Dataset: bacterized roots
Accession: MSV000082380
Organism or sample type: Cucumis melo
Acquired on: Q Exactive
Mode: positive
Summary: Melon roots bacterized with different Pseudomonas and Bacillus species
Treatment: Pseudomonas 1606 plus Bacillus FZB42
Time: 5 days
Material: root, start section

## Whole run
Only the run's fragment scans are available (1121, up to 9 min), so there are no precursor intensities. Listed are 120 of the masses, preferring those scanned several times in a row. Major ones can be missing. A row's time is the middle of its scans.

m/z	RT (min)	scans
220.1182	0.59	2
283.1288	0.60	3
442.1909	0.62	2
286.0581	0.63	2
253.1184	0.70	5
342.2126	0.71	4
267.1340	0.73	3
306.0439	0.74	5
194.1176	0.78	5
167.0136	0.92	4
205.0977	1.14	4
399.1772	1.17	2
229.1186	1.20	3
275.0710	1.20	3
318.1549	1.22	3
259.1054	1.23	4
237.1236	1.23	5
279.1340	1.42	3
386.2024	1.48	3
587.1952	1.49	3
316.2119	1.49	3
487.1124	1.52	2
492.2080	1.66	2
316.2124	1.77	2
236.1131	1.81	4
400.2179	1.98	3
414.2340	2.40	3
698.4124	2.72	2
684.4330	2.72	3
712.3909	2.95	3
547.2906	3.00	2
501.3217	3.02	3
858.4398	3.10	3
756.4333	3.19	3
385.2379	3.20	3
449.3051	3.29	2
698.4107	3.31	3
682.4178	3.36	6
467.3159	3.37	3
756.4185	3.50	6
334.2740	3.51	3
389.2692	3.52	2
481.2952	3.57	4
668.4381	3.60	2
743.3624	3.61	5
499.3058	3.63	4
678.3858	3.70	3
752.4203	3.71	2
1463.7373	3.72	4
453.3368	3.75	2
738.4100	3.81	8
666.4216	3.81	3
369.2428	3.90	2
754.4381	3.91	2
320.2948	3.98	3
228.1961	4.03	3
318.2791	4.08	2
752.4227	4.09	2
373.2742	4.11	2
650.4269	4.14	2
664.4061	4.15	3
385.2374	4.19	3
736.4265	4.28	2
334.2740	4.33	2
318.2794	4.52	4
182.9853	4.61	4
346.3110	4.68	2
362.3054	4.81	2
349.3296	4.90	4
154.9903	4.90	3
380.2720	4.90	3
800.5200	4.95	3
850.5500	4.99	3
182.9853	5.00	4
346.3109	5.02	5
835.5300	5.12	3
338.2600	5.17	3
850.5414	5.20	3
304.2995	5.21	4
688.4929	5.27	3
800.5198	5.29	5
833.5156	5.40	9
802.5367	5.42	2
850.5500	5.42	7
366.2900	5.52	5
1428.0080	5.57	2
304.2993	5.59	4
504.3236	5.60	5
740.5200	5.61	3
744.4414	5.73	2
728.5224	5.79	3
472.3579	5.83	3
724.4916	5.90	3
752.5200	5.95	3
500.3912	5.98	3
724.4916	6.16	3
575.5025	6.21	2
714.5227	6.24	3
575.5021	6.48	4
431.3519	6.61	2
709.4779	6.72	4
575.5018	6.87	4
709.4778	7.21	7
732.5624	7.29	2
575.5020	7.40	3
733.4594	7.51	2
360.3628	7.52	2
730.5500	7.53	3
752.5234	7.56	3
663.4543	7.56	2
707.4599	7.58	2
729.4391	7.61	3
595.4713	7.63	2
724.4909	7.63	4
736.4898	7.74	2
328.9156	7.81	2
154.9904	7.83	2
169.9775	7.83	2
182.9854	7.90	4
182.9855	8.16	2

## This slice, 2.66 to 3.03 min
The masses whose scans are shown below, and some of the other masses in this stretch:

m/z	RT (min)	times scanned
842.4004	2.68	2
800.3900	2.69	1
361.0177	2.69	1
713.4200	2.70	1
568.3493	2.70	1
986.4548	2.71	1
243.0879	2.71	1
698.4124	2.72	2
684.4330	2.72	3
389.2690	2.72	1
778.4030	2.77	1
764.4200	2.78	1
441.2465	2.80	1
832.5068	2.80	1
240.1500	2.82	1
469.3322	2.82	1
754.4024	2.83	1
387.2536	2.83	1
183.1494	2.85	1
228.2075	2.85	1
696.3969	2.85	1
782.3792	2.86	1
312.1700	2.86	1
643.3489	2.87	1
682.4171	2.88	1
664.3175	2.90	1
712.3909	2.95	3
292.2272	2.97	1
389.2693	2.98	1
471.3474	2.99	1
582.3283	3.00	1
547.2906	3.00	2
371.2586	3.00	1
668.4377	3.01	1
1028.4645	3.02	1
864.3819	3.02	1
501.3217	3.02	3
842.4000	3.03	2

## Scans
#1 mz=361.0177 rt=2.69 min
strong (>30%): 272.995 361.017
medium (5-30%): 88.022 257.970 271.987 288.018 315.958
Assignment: Ranked ion formulas (unconfirmed): C14H15Cl2N2O3S+, score 0.17. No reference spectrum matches.

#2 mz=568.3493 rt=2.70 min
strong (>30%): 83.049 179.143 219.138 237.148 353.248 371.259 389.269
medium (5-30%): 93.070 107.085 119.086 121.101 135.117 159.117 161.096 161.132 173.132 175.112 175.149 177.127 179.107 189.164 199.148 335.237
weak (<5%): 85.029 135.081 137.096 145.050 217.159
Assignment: Likely formula C30H46O9 ([M+NH4]+, ion C30H50NO9+). Estimated probability 0.94.
Annotated peaks:
- m/z 389.269 C24H37O4+ (C6H13NO5 lost)
- m/z 371.259 C24H35O3+ (C6H15NO6 lost)
- m/z 237.148 C14H21O3+
- m/z 219.138 C14H19O2+
- m/z 217.159 C15H21O+
- m/z 199.148 C15H19+
- m/z 189.164 C14H21+
- m/z 179.143 C12H19O+
- m/z 179.107 C11H15O2+
- m/z 177.127 C12H17O+
- m/z 175.149 C13H19+
- m/z 175.112 C12H15O+
- m/z 173.132 C13H17+
- m/z 161.132 C12H17+
- m/z 161.096 C11H13O+
- m/z 159.117 C12H15+
- m/z 145.050 C6H9O4+
- m/z 137.096 C9H13O+
- m/z 135.117 C10H15+
- m/z 135.081 C9H11O+
- m/z 119.086 C9H11+
- m/z 107.085 C8H11+
- m/z 93.070 C7H9+
- m/z 85.029 C4H5O2+
- m/z 83.049 C5H7O+

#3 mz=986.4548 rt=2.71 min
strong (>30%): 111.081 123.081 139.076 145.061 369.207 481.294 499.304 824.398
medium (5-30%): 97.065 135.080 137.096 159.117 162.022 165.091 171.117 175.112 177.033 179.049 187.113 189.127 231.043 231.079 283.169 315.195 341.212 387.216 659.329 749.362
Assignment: Fragments with one fitting formula: 171.117 C13H15+, 165.091 C10H13O2+, 159.117 C12H15+, 145.061 C5H9N2O3+, 139.076 C8H11O2+, 137.096 C9H13O+, 135.080 C9H11O+, 123.081 C8H11O+, 111.081 C7H11O+, 97.065 C6H9O+. No formula scored well. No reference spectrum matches.

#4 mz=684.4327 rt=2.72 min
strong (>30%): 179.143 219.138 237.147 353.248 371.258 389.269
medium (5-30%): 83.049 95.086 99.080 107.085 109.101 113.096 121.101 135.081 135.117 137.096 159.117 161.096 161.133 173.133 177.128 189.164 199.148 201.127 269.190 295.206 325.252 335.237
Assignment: Likely formula C36H58O11 ([M+NH4]+, ion C36H62NO11+). Estimated probability 0.88.
Annotated peaks:
- m/z 389.269 C24H37O4+
- m/z 371.258 C24H35O3+
- m/z 353.248 C24H33O2+
- m/z 335.237 C24H31O+
- m/z 325.252 C23H33O+
- m/z 295.206 C21H27O+
- m/z 269.190 C19H25O+
- m/z 219.138 C14H19O2+
- m/z 201.127 C14H17O+
- m/z 199.148 C15H19+
- m/z 189.164 C14H21+
- m/z 179.143 C12H19O+
- m/z 177.128 C12H17O+
- m/z 173.133 C13H17+
- m/z 161.133 C12H17+
- m/z 161.096 C11H13O+
- m/z 159.117 C12H15+
- m/z 137.096 C9H13O+
- m/z 135.117 C10H15+
- m/z 135.081 C9H11O+
- m/z 113.096 C7H13O+
- m/z 109.101 C8H13+
- m/z 107.085 C8H11+
- m/z 99.080 C6H11O+
- m/z 95.086 C7H11+
- m/z 83.049 C5H7O+

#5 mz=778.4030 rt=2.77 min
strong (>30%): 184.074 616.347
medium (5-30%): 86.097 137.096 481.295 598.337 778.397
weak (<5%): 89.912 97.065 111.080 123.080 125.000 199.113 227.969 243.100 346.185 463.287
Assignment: Neutral losses: C6H10O5 to 616.347, C6H12O6 to 598.337. Fragments with one fitting formula: 137.096 C9H13O+, 86.097 C5H12N+. No formula scored well. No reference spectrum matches.

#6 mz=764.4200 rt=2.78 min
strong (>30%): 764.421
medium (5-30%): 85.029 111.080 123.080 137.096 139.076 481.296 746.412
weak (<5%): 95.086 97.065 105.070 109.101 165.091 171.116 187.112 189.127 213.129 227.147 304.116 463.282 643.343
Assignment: Fragments with one fitting formula: 171.116 C13H15+, 139.076 C8H11O2+, 137.096 C9H13O+, 123.080 C8H11O+, 111.080 C7H11O+, 109.101 C8H13+, 105.070 C8H9+, 97.065 C6H9O+, 95.086 C7H11+, 85.029 C4H5O2+. No formula scored well. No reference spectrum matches.

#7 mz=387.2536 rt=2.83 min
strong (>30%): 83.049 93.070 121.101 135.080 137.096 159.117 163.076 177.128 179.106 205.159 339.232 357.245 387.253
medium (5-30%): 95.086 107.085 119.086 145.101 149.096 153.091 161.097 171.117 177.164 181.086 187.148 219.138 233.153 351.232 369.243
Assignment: Composition C24H35O4+; not identified further. Estimated probability 0.99.
Annotated peaks:
- m/z 387.253 C24H35O4+ (precursor)
- m/z 369.243 C24H33O3+ (H2O lost)
- m/z 351.232 C24H31O2+ (2 H2O lost)
- m/z 339.232 C23H31O2+ (CH4O2 lost)
- m/z 233.153 C15H21O2+ (C9H14O2 lost)
- m/z 219.138 C14H19O2+ (C10H16O2 lost)
- m/z 205.159 C14H21O+ (C10H14O3 lost)
- m/z 187.148 C14H19+
- m/z 181.086 C10H13O3+
- m/z 179.106 C11H15O2+
- m/z 177.164 C13H21+
- m/z 177.128 C12H17O+
- m/z 171.117 C13H15+
- m/z 163.076 C10H11O2+
- m/z 161.097 C11H13O+
- m/z 159.117 C12H15+
- m/z 153.091 C9H13O2+
- m/z 149.096 C10H13O+
- m/z 145.101 C11H13+
- m/z 137.096 C9H13O+
- m/z 135.080 C9H11O+
- m/z 119.086 C9H11+
- m/z 107.085 C8H11+
- m/z 95.086 C7H11+
- m/z 93.070 C7H9+
- m/z 83.049 C5H7O+

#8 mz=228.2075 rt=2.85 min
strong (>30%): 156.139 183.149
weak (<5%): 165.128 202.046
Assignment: Ion formula probably C12H26N3O+. Estimated probability 0.68.
Annotated peaks:
- m/z 183.149 C10H19N2O+ (C2H7N lost)
- m/z 156.139 C9H18NO+ (C3H8N2 lost)

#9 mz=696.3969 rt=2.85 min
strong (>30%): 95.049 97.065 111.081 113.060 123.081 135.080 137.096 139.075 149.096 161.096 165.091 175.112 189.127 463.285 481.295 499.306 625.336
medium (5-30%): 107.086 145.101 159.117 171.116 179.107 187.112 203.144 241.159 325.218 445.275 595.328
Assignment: Likely formula C36H54O12 ([M+NH4]+, ion C36H58NO12+). Estimated probability 0.99. Likely class: Steroids and steroid derivatives.
Candidates for C36H54O12 [M+NH4]+, with the chance of each:
- arvenin III, CC(C)(O)C=CC(=O)C(C)(O)C1C(O)CC2(C)C3CC=C4C(CC(OC5OC(CO)C(O)C(O)C5O)C(=O)C4(C)C)C3(C)C(=O)CC12C: 0.12
- other: 0.88
Annotated peaks:
- m/z 625.336 C36H49O9+
- m/z 595.328 C35H47O8+
- m/z 499.306 C30H43O6+ (C6H15NO6 lost)
- m/z 241.159 C17H21O+
- m/z 203.144 C14H19O+
- m/z 189.127 C13H17O+
- m/z 187.112 C13H15O+
- m/z 179.107 C11H15O2+
- m/z 175.112 C12H15O+
- m/z 171.116 C13H15+
- m/z 165.091 C10H13O2+
- m/z 161.096 C11H13O+
- m/z 159.117 C12H15+
- m/z 149.096 C10H13O+
- m/z 145.101 C11H13+
- m/z 139.075 C8H11O2+
- m/z 137.096 C9H13O+
- m/z 135.080 C9H11O+
- m/z 123.081 C8H11O+
- m/z 113.060 C6H9O2+
- m/z 111.081 C7H11O+
- m/z 107.086 C8H11+
- m/z 97.065 C6H9O+
- m/z 95.049 C6H7O+

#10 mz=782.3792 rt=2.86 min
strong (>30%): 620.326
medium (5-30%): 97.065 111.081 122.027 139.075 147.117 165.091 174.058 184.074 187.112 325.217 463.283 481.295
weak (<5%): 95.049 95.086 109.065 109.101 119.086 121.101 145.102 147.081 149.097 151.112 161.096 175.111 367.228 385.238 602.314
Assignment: Likely formula C39H59NO13S ([M+H]+, ion C39H60NO13S+). Estimated probability 0.81. Likely class: Steroids and steroid derivatives.
Annotated peaks:
- m/z 620.326 C33H50NO8S+ (C6H10O5 lost)
- m/z 602.314 C33H48NO7S+ (C6H12O6 lost)
- m/z 481.295 C30H41O5+
- m/z 463.283 C30H39O4+
- m/z 367.228 C24H31O3+
- m/z 325.217 C22H29O2+
- m/z 187.112 C13H15O+
- m/z 174.058 C7H12NO2S+
- m/z 165.091 C10H13O2+
- m/z 147.117 C11H15+
- m/z 145.102 C11H13+
- m/z 139.075 C8H11O2+
- m/z 122.027 C3H8NO2S+
- m/z 111.081 C7H11O+
- m/z 97.065 C6H9O+

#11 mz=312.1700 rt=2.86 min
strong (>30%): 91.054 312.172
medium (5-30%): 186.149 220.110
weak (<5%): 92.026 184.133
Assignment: Fragments with one fitting formula: 91.054 C7H7+. Ranked ion formulas (unconfirmed): C14H28NNaO3P+, score 0.11. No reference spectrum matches.

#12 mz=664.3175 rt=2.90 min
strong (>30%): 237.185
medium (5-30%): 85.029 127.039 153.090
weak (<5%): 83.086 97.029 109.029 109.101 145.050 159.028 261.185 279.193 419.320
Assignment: Ranked ion formulas (unconfirmed): C30H50NO15+, score 0.66. If right, neutral C30H46O15, [M+NH4]+. Assuming C30H50NO15+: peaks explained: 261.185 C17H25O2+, 237.185 C15H25O2+, 153.090 C9H13O2+, 127.039 C6H7O3+, 85.029 C4H5O2+. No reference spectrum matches.

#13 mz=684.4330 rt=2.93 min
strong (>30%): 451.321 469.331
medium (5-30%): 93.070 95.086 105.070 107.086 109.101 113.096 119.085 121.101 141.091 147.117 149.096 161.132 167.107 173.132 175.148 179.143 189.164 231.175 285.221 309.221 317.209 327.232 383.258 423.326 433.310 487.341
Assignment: Likely formula C36H58O11 ([M+NH4]+, ion C36H62NO11+). Estimated probability 0.96.
Annotated peaks:
- m/z 487.341 C30H47O5+ (C6H15NO6 lost)
- m/z 327.232 C22H31O2+
- m/z 309.221 C22H29O+
- m/z 285.221 C20H29O+
- m/z 231.175 C16H23O+
- m/z 189.164 C14H21+
- m/z 179.143 C12H19O+
- m/z 175.148 C13H19+
- m/z 173.132 C13H17+
- m/z 167.107 C10H15O2+
- m/z 161.132 C12H17+
- m/z 149.096 C10H13O+
- m/z 147.117 C11H15+
- m/z 141.091 C8H13O2+
- m/z 119.085 C9H11+
- m/z 113.096 C7H13O+
- m/z 109.101 C8H13+
- m/z 107.086 C8H11+
- m/z 105.070 C8H9+
- m/z 95.086 C7H11+
- m/z 93.070 C7H9+

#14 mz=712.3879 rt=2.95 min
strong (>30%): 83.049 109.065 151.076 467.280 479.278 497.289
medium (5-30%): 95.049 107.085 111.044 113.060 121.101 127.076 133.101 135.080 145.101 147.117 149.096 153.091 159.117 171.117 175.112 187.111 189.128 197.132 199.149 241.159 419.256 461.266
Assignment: Likely formula C36H54O13 ([M+NH4]+, ion C36H58NO13+). A better scan would help confirm this. Estimated probability 0.72.
Annotated peaks:
- m/z 241.159 C17H21O+
- m/z 199.149 C15H19+
- m/z 197.132 C15H17+
- m/z 189.128 C13H17O+
- m/z 187.111 C13H15O+
- m/z 175.112 C12H15O+
- m/z 171.117 C13H15+
- m/z 159.117 C12H15+
- m/z 153.091 C9H13O2+
- m/z 151.076 C9H11O2+
- m/z 149.096 C10H13O+
- m/z 147.117 C11H15+
- m/z 145.101 C11H13+
- m/z 135.080 C9H11O+
- m/z 133.101 C10H13+
- m/z 127.076 C7H11O2+
- m/z 113.060 C6H9O2+
- m/z 111.044 C6H7O2+
- m/z 109.065 C7H9O+
- m/z 107.085 C8H11+
- m/z 95.049 C6H7O+
- m/z 83.049 C5H7O+

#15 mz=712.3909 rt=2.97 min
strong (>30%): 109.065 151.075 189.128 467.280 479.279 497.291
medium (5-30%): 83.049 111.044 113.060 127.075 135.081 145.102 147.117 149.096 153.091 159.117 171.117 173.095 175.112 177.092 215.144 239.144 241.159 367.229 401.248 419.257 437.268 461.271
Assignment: Ion formula probably C36H58NO13+. A better scan would help confirm this. Estimated probability 0.73.
Annotated peaks:
- m/z 241.159 C17H21O+
- m/z 239.144 C17H19O+
- m/z 189.128 C13H17O+
- m/z 177.092 C11H13O2+
- m/z 175.112 C12H15O+
- m/z 173.095 C12H13O+
- m/z 171.117 C13H15+
- m/z 159.117 C12H15+
- m/z 153.091 C9H13O2+
- m/z 151.075 C9H11O2+
- m/z 149.096 C10H13O+
- m/z 147.117 C11H15+
- m/z 145.102 C11H13+
- m/z 135.081 C9H11O+
- m/z 127.075 C7H11O2+
- m/z 113.060 C6H9O2+
- m/z 111.044 C6H7O2+
- m/z 109.065 C7H9O+
- m/z 83.049 C5H7O+

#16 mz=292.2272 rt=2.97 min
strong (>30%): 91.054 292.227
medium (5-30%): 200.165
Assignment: Likely formula C18H29NO2 ([M+H]+, ion C18H30NO2+). Estimated probability 0.92.
Annotated peaks:
- m/z 292.227 C18H30NO2+ (precursor)
- m/z 200.165 C11H22NO2+ (C7H8 lost)
- m/z 91.054 C7H7+

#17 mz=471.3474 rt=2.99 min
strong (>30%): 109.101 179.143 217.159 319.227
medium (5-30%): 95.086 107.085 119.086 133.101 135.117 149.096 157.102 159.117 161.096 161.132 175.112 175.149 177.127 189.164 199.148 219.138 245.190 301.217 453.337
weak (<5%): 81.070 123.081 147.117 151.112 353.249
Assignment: Composition C30H47O4+; not identified further. Estimated probability 1.00.
Annotated peaks:
- m/z 453.337 C30H45O3+ (H2O lost)
- m/z 353.249 C24H33O2+ (C6H14O2 lost)
- m/z 319.227 C20H31O3+ (C10H16O lost)
- m/z 301.217 C20H29O2+ (C10H18O2 lost)
- m/z 245.190 C17H25O+
- m/z 219.138 C14H19O2+
- m/z 217.159 C15H21O+
- m/z 199.148 C15H19+
- m/z 189.164 C14H21+
- m/z 179.143 C12H19O+
- m/z 177.127 C12H17O+
- m/z 175.149 C13H19+
- m/z 175.112 C12H15O+
- m/z 161.132 C12H17+
- m/z 161.096 C11H13O+
- m/z 159.117 C12H15+
- m/z 157.102 C12H13+
- m/z 151.112 C10H15O+
- m/z 149.096 C10H13O+
- m/z 147.117 C11H15+
- m/z 135.117 C10H15+
- m/z 133.101 C10H13+
- m/z 123.081 C8H11O+
- m/z 119.086 C9H11+
- m/z 109.101 C8H13+
- m/z 107.085 C8H11+
- m/z 95.086 C7H11+
- m/z 81.070 C6H9+

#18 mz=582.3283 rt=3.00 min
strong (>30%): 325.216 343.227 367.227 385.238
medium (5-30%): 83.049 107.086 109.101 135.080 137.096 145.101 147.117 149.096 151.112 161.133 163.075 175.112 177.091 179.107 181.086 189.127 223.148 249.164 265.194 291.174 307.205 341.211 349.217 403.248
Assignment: [M+NH4]+ of C30H44O10; a weak lead is CC(=O)C1C(O)CC2(C)C3CC=C4C(CC(OC5OC(CO)C(O)C(O)C5O)C(=O)C4(C)C)C3(C)C(=O)CC12C or something close to it. Estimated probability 0.51. Likely class: Steroids and steroid derivatives.
Candidates for C30H44O10 [M+NH4]+, with the chance of each:
- CC(=O)C1C(O)CC2(C)C3CC=C4C(CC(OC5OC(CO)C(O)C(O)C5O)C(=O)C4(C)C)C3(C)C(=O)CC12C: 0.39
- other: 0.61
Annotated peaks:
- m/z 403.248 C24H35O5+ (C6H13NO5 lost)
- m/z 385.238 C24H33O4+ (C6H15NO6 lost)
- m/z 343.227 C22H31O3+
- m/z 341.211 C22H29O3+
- m/z 325.216 C22H29O2+
- m/z 307.205 C22H27O+
- m/z 291.174 C21H23O+
- m/z 265.194 C20H25+
- m/z 249.164 C19H21+
- m/z 223.148 C17H19+
- m/z 189.127 C13H17O+
- m/z 181.086 C10H13O3+
- m/z 179.107 C11H15O2+
- m/z 177.091 C11H13O2+
- m/z 175.112 C12H15O+
- m/z 163.075 C10H11O2+
- m/z 161.133 C12H17+
- m/z 151.112 C10H15O+
- m/z 149.096 C10H13O+
- m/z 147.117 C11H15+
- m/z 145.101 C11H13+
- m/z 137.096 C9H13O+
- m/z 135.080 C9H11O+
- m/z 109.101 C8H13+
- m/z 107.086 C8H11+
- m/z 83.049 C5H7O+

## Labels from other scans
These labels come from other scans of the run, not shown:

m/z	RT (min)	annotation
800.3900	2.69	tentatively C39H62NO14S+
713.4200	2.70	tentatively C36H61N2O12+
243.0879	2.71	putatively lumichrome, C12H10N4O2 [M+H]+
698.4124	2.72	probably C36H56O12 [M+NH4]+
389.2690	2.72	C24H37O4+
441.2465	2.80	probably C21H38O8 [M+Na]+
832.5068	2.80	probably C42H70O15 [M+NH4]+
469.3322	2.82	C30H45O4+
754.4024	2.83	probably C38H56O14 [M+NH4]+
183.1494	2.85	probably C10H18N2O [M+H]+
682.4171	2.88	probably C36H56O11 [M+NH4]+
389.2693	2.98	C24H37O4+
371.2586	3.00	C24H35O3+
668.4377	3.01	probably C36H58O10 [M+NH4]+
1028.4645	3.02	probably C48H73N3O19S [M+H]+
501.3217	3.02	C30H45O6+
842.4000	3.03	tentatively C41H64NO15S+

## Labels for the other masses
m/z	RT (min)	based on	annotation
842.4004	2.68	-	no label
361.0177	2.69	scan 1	no label
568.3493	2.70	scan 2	probably C30H46O9 [M+NH4]+
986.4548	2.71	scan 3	no label
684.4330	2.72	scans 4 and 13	probably C36H58O11 [M+NH4]+
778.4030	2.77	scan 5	no label
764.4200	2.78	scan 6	no label
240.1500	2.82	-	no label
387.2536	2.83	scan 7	C24H35O4+
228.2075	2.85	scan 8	tentatively C12H26N3O+
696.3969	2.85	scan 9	probably C36H54O12 [M+NH4]+
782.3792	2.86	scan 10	probably C39H59NO13S [M+H]+
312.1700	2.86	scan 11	no label
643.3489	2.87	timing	probably [M+H-2H2O]+ of the molecule that gives 696.3969 (C36H54O12)
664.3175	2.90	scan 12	no label
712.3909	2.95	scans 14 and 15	probably C36H54O13 [M+NH4]+
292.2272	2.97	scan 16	probably C18H29NO2 [M+H]+
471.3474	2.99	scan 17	C30H47O4+
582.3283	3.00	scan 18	tentatively CC(=O)C1C(O)CC2(C)C3CC=C4C(CC(OC5OC(CO)C(O)C(O)C5O)C(=O)C4(C)C)C3(C)C(=O)CC12C or an isomer, C30H44O10 [M+NH4]+
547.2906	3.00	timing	probably [M+H-H2O]+ of the molecule that gives 582.3283 (C30H44O10)
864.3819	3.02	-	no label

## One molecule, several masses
- At 2.85 min, 2 masses probably come from one molecule, C36H54O12: 696.3969 [M+NH4]+ and 643.3489 [M+H-2H2O]+.
- At 3.00 min, 2 masses probably come from one molecule, tentatively CC(=O)C1C(O)CC2(C)C3CC=C4C(CC(OC5OC(CO)C(O)C(O)C5O)C(=O)C4(C)C)C3(C)C(=O)CC12C or an isomer (C30H44O10): 582.3283 [M+NH4]+ and 547.2906 [M+H-H2O]+.